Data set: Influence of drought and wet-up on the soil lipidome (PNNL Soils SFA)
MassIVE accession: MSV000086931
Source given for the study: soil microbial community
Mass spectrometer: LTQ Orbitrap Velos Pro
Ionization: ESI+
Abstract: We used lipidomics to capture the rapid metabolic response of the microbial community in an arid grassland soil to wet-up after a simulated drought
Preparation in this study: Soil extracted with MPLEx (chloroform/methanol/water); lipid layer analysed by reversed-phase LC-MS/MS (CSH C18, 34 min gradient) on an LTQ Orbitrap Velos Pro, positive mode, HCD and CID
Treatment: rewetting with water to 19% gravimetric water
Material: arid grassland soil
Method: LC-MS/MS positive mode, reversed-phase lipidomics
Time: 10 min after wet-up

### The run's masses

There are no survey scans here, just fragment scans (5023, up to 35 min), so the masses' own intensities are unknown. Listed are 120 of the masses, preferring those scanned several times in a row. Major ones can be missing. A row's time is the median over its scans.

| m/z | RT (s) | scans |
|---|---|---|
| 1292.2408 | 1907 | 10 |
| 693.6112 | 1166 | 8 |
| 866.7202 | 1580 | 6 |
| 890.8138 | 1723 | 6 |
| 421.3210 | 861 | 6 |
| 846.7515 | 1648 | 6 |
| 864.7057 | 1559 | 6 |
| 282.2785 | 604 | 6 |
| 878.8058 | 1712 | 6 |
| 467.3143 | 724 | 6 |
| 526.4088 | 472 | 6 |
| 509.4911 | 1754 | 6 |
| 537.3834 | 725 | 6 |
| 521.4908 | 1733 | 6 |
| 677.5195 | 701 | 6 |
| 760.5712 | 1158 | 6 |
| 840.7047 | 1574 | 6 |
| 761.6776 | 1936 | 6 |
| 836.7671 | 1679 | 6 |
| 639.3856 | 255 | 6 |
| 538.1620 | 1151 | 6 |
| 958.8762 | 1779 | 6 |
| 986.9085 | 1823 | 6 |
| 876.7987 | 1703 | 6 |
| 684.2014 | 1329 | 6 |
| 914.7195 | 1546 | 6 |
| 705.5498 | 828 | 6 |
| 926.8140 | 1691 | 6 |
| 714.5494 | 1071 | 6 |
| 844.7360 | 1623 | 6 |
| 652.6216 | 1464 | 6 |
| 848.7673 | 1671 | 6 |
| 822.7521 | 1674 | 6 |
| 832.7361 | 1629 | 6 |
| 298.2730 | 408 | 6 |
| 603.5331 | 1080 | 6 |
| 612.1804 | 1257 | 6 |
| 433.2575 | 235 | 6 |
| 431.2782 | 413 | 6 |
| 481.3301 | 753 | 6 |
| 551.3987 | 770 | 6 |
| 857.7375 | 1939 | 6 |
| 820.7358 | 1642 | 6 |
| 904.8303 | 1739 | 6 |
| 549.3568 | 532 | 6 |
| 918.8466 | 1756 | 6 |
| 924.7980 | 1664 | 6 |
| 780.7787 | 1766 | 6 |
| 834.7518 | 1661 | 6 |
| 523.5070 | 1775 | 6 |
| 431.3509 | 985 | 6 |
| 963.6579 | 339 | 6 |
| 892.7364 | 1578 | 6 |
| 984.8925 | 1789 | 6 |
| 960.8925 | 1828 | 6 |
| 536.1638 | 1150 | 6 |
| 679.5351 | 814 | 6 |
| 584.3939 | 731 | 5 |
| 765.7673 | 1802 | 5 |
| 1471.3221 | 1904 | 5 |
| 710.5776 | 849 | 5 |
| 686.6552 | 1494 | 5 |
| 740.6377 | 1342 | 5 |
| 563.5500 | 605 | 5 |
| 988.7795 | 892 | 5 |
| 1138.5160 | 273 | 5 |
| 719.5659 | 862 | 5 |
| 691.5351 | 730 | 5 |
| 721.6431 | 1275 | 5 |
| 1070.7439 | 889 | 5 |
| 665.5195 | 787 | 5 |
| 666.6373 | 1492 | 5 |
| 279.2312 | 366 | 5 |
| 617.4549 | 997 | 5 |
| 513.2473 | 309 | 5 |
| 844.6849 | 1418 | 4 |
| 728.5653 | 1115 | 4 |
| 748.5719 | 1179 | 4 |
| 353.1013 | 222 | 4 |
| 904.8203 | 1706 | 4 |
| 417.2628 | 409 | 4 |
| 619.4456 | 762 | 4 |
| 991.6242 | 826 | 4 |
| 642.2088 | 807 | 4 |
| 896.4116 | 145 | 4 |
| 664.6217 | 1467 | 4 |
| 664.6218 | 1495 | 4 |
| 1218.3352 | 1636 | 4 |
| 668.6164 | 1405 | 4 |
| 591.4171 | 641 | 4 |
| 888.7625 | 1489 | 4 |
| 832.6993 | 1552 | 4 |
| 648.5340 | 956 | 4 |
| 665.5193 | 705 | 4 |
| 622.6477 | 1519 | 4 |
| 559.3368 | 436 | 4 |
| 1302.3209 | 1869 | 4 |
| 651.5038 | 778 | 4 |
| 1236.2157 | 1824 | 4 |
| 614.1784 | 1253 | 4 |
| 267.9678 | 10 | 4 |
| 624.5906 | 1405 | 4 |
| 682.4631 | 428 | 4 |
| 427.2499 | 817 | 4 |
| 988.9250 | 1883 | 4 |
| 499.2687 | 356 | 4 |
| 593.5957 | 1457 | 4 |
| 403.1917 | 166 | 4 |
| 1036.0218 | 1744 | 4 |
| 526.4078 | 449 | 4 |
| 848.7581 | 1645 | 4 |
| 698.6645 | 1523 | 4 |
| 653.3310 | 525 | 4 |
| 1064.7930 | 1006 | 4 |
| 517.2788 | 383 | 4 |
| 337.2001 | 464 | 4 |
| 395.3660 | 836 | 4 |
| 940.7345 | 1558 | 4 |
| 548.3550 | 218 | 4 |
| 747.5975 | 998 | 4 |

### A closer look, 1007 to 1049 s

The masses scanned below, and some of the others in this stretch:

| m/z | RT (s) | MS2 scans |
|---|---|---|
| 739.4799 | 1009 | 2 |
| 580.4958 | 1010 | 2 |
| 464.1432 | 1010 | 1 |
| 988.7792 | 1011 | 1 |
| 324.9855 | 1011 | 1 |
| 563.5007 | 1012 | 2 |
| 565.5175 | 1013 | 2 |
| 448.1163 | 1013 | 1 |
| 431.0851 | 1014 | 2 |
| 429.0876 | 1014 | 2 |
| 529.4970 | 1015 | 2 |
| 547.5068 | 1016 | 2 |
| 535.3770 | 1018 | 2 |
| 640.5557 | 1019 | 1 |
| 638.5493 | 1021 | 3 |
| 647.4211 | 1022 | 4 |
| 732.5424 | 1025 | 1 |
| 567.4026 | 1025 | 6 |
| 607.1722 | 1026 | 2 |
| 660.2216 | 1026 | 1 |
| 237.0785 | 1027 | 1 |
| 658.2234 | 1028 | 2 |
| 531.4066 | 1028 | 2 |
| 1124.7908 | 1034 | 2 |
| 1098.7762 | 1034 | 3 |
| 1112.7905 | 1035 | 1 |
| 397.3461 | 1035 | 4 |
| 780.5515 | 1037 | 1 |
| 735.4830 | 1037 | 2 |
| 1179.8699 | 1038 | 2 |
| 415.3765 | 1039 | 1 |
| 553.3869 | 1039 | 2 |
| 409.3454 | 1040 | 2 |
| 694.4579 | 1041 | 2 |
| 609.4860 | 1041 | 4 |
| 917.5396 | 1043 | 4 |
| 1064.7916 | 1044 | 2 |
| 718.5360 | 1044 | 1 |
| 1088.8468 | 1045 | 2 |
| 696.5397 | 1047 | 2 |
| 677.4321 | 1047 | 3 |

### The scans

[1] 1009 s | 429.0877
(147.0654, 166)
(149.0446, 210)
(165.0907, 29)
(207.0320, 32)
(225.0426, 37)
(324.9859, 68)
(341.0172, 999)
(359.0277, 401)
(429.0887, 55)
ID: Reads as siloxane background ion.

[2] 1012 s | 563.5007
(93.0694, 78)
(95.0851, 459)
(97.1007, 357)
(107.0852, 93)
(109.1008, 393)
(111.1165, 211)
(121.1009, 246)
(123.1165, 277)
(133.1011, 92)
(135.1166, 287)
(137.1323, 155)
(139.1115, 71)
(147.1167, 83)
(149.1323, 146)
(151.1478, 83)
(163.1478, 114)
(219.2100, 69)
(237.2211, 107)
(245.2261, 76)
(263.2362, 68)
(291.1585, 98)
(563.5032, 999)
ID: Best ion formula, uncertain: C36H67O4+.
Annotated peaks: 93.0694 = C7H9+; 95.0851 = C7H11+; 97.1007 = C7H13+; 107.0852 = C8H11+; 109.1008 = C8H13+; 111.1165 = C8H15+; 121.1009 = C9H13+; 123.1165 = C9H15+; 133.1011 = C10H13+; 135.1166 = C10H15+; 137.1323 = C10H17+; 139.1115 = C9H15O+; 147.1167 = C11H15+; 149.1323 = C11H17+; 151.1478 = C11H19+; 163.1478 = C12H19+; 219.2100 = C16H27+; 237.2211 = C16H29O+; 245.2261 = C18H29+; 263.2362 = C18H31O+; 563.5032 = precursor

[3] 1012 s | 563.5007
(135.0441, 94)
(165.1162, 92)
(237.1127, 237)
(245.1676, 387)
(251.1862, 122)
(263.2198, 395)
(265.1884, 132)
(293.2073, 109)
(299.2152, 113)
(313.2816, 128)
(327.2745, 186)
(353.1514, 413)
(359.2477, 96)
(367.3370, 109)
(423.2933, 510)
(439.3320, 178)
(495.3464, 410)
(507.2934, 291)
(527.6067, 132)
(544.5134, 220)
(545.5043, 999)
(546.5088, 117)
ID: Ion formula C36H67O4+; adduct and structure open. This scan alone may not settle the call. Some main peaks are unassigned, so the spectrum may be mixed.

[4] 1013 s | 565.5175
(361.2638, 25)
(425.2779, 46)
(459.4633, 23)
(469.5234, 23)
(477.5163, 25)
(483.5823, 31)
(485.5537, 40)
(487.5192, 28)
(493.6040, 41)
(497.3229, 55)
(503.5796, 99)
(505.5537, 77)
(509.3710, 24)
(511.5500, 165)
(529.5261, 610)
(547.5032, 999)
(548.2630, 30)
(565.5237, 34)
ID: Ion formula C36H69O4+; adduct and structure open. This scan alone may not settle the call.

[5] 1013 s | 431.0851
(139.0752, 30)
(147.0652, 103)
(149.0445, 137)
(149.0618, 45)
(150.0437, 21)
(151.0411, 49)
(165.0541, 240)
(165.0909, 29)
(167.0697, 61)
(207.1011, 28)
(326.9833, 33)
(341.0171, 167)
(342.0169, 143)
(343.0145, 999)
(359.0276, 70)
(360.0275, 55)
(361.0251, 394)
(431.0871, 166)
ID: Reads as metal adduct ion.

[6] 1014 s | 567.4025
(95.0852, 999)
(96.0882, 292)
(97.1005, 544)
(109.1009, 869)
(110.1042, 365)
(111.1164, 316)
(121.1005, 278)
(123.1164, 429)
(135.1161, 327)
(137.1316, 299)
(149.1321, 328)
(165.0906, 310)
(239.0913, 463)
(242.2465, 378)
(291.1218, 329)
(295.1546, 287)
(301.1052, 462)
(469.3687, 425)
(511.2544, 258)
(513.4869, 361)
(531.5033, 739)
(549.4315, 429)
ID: [M+H]+ of C36H54O5; a weak lead is Furoadhyperforin B, CCC(C)C(=O)C12C(=O)C3=C(OC(C(C)(C)O)C3)C(CC=C(C)C)(CC(CC=C(C)C)C1(C)CCC=C(C)C)C2=O or something close to it. Likely class: Prenol lipids. This scan alone may not settle the call.
Annotated peaks: 95.0852 = C7H11+; 97.1005 = C7H13+; 109.1009 = C8H13+; 111.1164 = C8H15+; 121.1005 = C9H13+; 123.1164 = C9H15+; 135.1161 = C10H15+; 137.1316 = C10H17+; 149.1321 = C11H17+; 165.0906 = C10H13O2+; 239.0913 = C12H15O5+; 291.1218 = C16H19O5+; 295.1546 = C16H23O5+; 301.1052 = C17H17O5+

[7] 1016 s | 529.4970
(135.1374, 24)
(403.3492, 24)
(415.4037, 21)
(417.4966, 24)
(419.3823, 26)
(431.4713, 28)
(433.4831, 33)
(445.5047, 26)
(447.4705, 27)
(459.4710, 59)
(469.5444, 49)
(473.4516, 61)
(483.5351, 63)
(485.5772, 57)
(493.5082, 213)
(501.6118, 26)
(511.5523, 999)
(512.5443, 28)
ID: Best ion formula, uncertain: C36H65O2+. This scan alone may not settle the call. Some main peaks are unassigned, so the spectrum may be mixed.

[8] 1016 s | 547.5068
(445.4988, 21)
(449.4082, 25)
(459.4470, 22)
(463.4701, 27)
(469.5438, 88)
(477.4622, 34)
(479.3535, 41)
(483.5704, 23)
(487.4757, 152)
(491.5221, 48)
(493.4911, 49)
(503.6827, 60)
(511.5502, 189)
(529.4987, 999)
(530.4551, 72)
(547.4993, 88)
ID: Best ion formula, uncertain: C36H67O3+. This scan alone may not settle the call.
Annotated peaks: 529.4987 = C36H65O2+ (H2O lost)

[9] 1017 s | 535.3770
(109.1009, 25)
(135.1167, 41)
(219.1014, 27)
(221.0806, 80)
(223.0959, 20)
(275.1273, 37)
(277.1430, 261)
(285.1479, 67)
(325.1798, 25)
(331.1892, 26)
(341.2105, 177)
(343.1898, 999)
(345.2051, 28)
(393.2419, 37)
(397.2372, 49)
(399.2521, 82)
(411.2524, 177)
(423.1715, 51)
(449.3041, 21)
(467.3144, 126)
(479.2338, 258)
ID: Best ion formula, uncertain: C35H51O4+. Likely class: Prenol lipids.
Annotated peaks: 135.1167 = C10H15+; 221.0806 = C12H13O4+; 277.1430 = C16H21O4+; 285.1479 = C18H21O3+; 341.2105 = C22H29O3+ (C13H22O lost); 343.1898 = C21H27O4+ (C14H24 lost); 397.2372 = C25H33O4+ (C10H18 lost); 399.2521 = C25H35O4+ (C10H16 lost); 411.2524 = C26H35O4+ (C9H16 lost); 467.3144 = C30H43O4+ (C5H8 lost)

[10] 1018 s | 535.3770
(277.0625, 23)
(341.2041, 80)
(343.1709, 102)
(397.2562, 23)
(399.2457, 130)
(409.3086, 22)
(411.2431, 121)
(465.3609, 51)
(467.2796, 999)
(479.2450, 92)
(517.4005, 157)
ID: Best ion formula, uncertain: C35H51O4+. This scan alone may not settle the call. Some main peaks are unassigned, so the spectrum may be mixed.

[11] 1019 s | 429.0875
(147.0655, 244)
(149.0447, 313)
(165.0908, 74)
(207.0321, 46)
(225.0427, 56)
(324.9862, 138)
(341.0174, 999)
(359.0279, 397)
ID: Reads as siloxane background ion.

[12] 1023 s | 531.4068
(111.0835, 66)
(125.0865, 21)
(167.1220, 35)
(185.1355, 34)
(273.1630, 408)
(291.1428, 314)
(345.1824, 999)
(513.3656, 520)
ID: Best ion formula, uncertain: C30H59O5S+. This scan alone may not settle the call. Some main peaks are unassigned, so the spectrum may be mixed.

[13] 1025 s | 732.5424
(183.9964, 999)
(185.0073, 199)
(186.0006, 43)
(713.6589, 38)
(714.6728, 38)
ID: Best ion formula, uncertain: C40H77NO8P+. The selected precursor is its M+2 isotope peak.

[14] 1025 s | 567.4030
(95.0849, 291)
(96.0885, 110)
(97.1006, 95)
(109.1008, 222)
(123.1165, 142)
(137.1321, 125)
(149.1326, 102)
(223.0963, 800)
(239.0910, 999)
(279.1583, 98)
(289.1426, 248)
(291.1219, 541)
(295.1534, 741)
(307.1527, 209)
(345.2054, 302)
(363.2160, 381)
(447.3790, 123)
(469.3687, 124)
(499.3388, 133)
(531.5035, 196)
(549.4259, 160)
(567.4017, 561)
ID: [M+H]+ of C36H54O5; a weak lead is Furoadhyperforin B, CCC(C)C(=O)C12C(=O)C3=C(OC(C(C)(C)O)C3)C(CC=C(C)C)(CC(CC=C(C)C)C1(C)CCC=C(C)C)C2=O or something close to it. Likely class: Prenol lipids.
Annotated peaks: 95.0849 = C7H11+; 97.1006 = C7H13+; 109.1008 = C8H13+; 123.1165 = C9H15+; 137.1321 = C10H17+; 149.1326 = C11H17+; 223.0963 = C12H15O4+; 239.0910 = C12H15O5+; 279.1583 = C16H23O4+; 289.1426 = C17H21O4+; 291.1219 = C16H19O5+; 295.1534 = C16H23O5+; 307.1527 = C17H23O5+; 345.2054 = C21H29O4+; 363.2160 = C21H31O5+; 499.3388 = C31H47O5+ (C5H8 lost); 567.4017 = precursor

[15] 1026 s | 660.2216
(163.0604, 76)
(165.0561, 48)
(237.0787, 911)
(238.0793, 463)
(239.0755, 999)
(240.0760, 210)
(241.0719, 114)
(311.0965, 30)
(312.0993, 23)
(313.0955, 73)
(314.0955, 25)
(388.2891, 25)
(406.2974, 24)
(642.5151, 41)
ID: Unknown.

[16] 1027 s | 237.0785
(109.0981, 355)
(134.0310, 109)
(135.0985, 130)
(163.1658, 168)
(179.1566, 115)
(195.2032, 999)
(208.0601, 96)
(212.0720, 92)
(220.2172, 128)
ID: Best ion formula, uncertain: C12H14ClN2O+. This scan alone may not settle the call. Some main peaks are unassigned, so the spectrum may be mixed.

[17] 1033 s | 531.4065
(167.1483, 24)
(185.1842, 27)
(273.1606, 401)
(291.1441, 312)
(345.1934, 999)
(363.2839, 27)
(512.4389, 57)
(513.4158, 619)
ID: Best ion formula, uncertain: C30H59O5S+. This scan alone may not settle the call. Some main peaks are unassigned, so the spectrum may be mixed.

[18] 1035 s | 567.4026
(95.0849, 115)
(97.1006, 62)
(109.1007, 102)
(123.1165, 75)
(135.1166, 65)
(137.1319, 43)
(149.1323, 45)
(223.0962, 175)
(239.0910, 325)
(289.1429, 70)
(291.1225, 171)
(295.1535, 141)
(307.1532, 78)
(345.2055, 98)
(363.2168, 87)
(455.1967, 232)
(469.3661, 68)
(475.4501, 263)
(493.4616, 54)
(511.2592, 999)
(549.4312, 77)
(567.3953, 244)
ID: Ion C36H55O5+, likely [M+H]+ of C36H54O5; structure open.

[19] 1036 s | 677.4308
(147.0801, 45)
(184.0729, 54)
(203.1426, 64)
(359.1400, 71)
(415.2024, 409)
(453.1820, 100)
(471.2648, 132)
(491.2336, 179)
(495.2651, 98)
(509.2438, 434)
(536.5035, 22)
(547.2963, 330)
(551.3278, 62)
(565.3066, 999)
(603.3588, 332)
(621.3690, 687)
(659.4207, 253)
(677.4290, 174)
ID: Best ion formula, uncertain: C42H62O5P+.
Annotated peaks: 147.0801 = C10H11O+; 203.1426 = C14H19O+; 359.1400 = C20H24O4P+; 415.2024 = C24H32O4P+; 453.1820 = C26H30O5P+; 471.2648 = C28H40O4P+; 491.2336 = C30H36O4P+ (C12H26O lost); 495.2651 = C30H40O4P+ (C12H22O lost); 509.2438 = C30H38O5P+ (C12H24 lost); 547.2963 = C34H44O4P+ (C8H18O lost); 551.3278 = C34H48O4P+ (C8H14O lost); 565.3066 = C34H46O5P+ (C8H16 lost); 603.3588 = C38H52O4P+ (C4H10O lost); 621.3690 = C38H54O5P+ (C4H8 lost); 659.4207 = C42H60O4P+ (H2O lost); 677.4290 = precursor

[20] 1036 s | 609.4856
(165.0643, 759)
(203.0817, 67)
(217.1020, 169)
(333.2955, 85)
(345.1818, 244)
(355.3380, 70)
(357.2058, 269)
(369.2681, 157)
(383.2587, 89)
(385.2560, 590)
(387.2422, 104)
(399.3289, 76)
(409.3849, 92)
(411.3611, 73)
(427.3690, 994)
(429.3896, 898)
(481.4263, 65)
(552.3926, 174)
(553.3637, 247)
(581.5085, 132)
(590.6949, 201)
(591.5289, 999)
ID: Best ion formula, uncertain: C40H65O4+. This scan alone may not settle the call. Some main peaks are unassigned, so the spectrum may be mixed.

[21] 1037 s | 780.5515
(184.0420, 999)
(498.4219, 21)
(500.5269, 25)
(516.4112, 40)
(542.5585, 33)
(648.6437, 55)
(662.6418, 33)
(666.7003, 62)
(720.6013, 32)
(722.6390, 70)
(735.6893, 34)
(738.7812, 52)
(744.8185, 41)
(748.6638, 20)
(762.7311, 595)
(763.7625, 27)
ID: Best ion formula, uncertain: C44H79NO8P+.

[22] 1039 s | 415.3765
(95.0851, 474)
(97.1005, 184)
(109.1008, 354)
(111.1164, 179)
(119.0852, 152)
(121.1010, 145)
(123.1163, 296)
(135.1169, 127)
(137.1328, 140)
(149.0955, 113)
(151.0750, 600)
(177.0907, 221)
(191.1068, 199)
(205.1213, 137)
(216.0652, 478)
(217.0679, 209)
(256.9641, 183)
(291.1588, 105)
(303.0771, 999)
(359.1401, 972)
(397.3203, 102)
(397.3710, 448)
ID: Ion C25H51O4+, likely [M+H]+ of C25H50O4; structure open.

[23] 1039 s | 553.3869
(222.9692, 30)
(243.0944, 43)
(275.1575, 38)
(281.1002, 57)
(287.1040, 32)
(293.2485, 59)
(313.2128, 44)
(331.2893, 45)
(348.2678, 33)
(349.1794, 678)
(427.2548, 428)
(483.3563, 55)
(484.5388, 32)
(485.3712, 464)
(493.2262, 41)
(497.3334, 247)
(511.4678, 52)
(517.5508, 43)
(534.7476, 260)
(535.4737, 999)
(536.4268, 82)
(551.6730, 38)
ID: Best ion formula, uncertain: C35H53O5+. This scan alone may not settle the call. Some main peaks are unassigned, so the spectrum may be mixed.

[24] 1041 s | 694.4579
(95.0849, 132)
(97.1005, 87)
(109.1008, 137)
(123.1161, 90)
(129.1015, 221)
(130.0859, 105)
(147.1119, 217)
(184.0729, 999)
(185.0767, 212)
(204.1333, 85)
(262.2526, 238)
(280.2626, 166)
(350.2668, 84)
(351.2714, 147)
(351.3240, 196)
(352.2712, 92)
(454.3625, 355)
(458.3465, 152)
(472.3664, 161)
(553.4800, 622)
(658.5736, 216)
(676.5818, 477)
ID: Low-mass fragments fit 147.1119 C6H15N2O2+, 130.0859 C6H12NO2+, 123.1161 C9H15+, 109.1008 C8H13+, 97.1005 C7H13+, 95.0849 C7H11+.

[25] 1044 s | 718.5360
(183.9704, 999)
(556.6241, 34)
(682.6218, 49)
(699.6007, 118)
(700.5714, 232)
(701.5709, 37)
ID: Best ion formula, uncertain: C39H77NO8P+. This scan alone may not settle the call. Some main peaks are unassigned, so the spectrum may be mixed.

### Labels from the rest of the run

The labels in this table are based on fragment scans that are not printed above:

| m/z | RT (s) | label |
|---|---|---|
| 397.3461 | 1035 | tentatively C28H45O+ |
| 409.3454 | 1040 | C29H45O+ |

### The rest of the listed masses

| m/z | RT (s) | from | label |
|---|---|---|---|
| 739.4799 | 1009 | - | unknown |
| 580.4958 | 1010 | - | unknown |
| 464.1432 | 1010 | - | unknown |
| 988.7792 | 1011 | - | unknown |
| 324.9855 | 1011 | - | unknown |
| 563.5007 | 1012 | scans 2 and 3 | tentatively C36H67O4+ |
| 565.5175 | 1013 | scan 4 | probably C36H69O4+ |
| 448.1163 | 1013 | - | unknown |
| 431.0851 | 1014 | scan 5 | probably a metal adduct ion |
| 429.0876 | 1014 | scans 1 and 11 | probably a siloxane background ion |
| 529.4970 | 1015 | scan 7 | tentatively C36H65O2+ (the spectrum may be mixed) |
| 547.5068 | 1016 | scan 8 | tentatively C36H67O3+ |
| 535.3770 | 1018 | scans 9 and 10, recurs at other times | tentatively C35H51O4+ (perhaps background, or a peak's tail) |
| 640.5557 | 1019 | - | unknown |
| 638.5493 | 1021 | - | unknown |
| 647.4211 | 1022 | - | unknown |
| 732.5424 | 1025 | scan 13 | perhaps an isotope peak of C40H77NO8P+ |
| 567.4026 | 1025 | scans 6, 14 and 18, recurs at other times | tentatively Furoadhyperforin B or an isomer, C36H54O5 [M+H]+ (perhaps background, or a peak's tail) |
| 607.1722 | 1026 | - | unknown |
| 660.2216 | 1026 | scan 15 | unknown |
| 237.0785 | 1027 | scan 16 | tentatively C12H14ClN2O+ (the spectrum may be mixed) |
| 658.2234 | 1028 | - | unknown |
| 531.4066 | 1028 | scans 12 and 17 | tentatively C30H59O5S+ (the spectrum may be mixed) |
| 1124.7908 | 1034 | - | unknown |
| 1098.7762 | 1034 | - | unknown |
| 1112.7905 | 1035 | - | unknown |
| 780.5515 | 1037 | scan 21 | tentatively C44H79NO8P+ |
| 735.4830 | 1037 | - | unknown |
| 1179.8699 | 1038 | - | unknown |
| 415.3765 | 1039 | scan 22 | probably C25H50O4 [M+H]+ |
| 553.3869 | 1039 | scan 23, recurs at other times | tentatively C35H53O5+ (the spectrum may be mixed) (perhaps background, or a peak's tail) |
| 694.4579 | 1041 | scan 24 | unknown |
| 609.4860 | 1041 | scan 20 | tentatively C40H65O4+ (the spectrum may be mixed) |
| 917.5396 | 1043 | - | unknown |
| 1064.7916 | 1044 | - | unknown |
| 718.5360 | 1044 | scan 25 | tentatively C39H77NO8P+ (the spectrum may be mixed) |
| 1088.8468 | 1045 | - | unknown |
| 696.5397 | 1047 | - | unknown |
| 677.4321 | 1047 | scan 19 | tentatively C42H62O5P+ |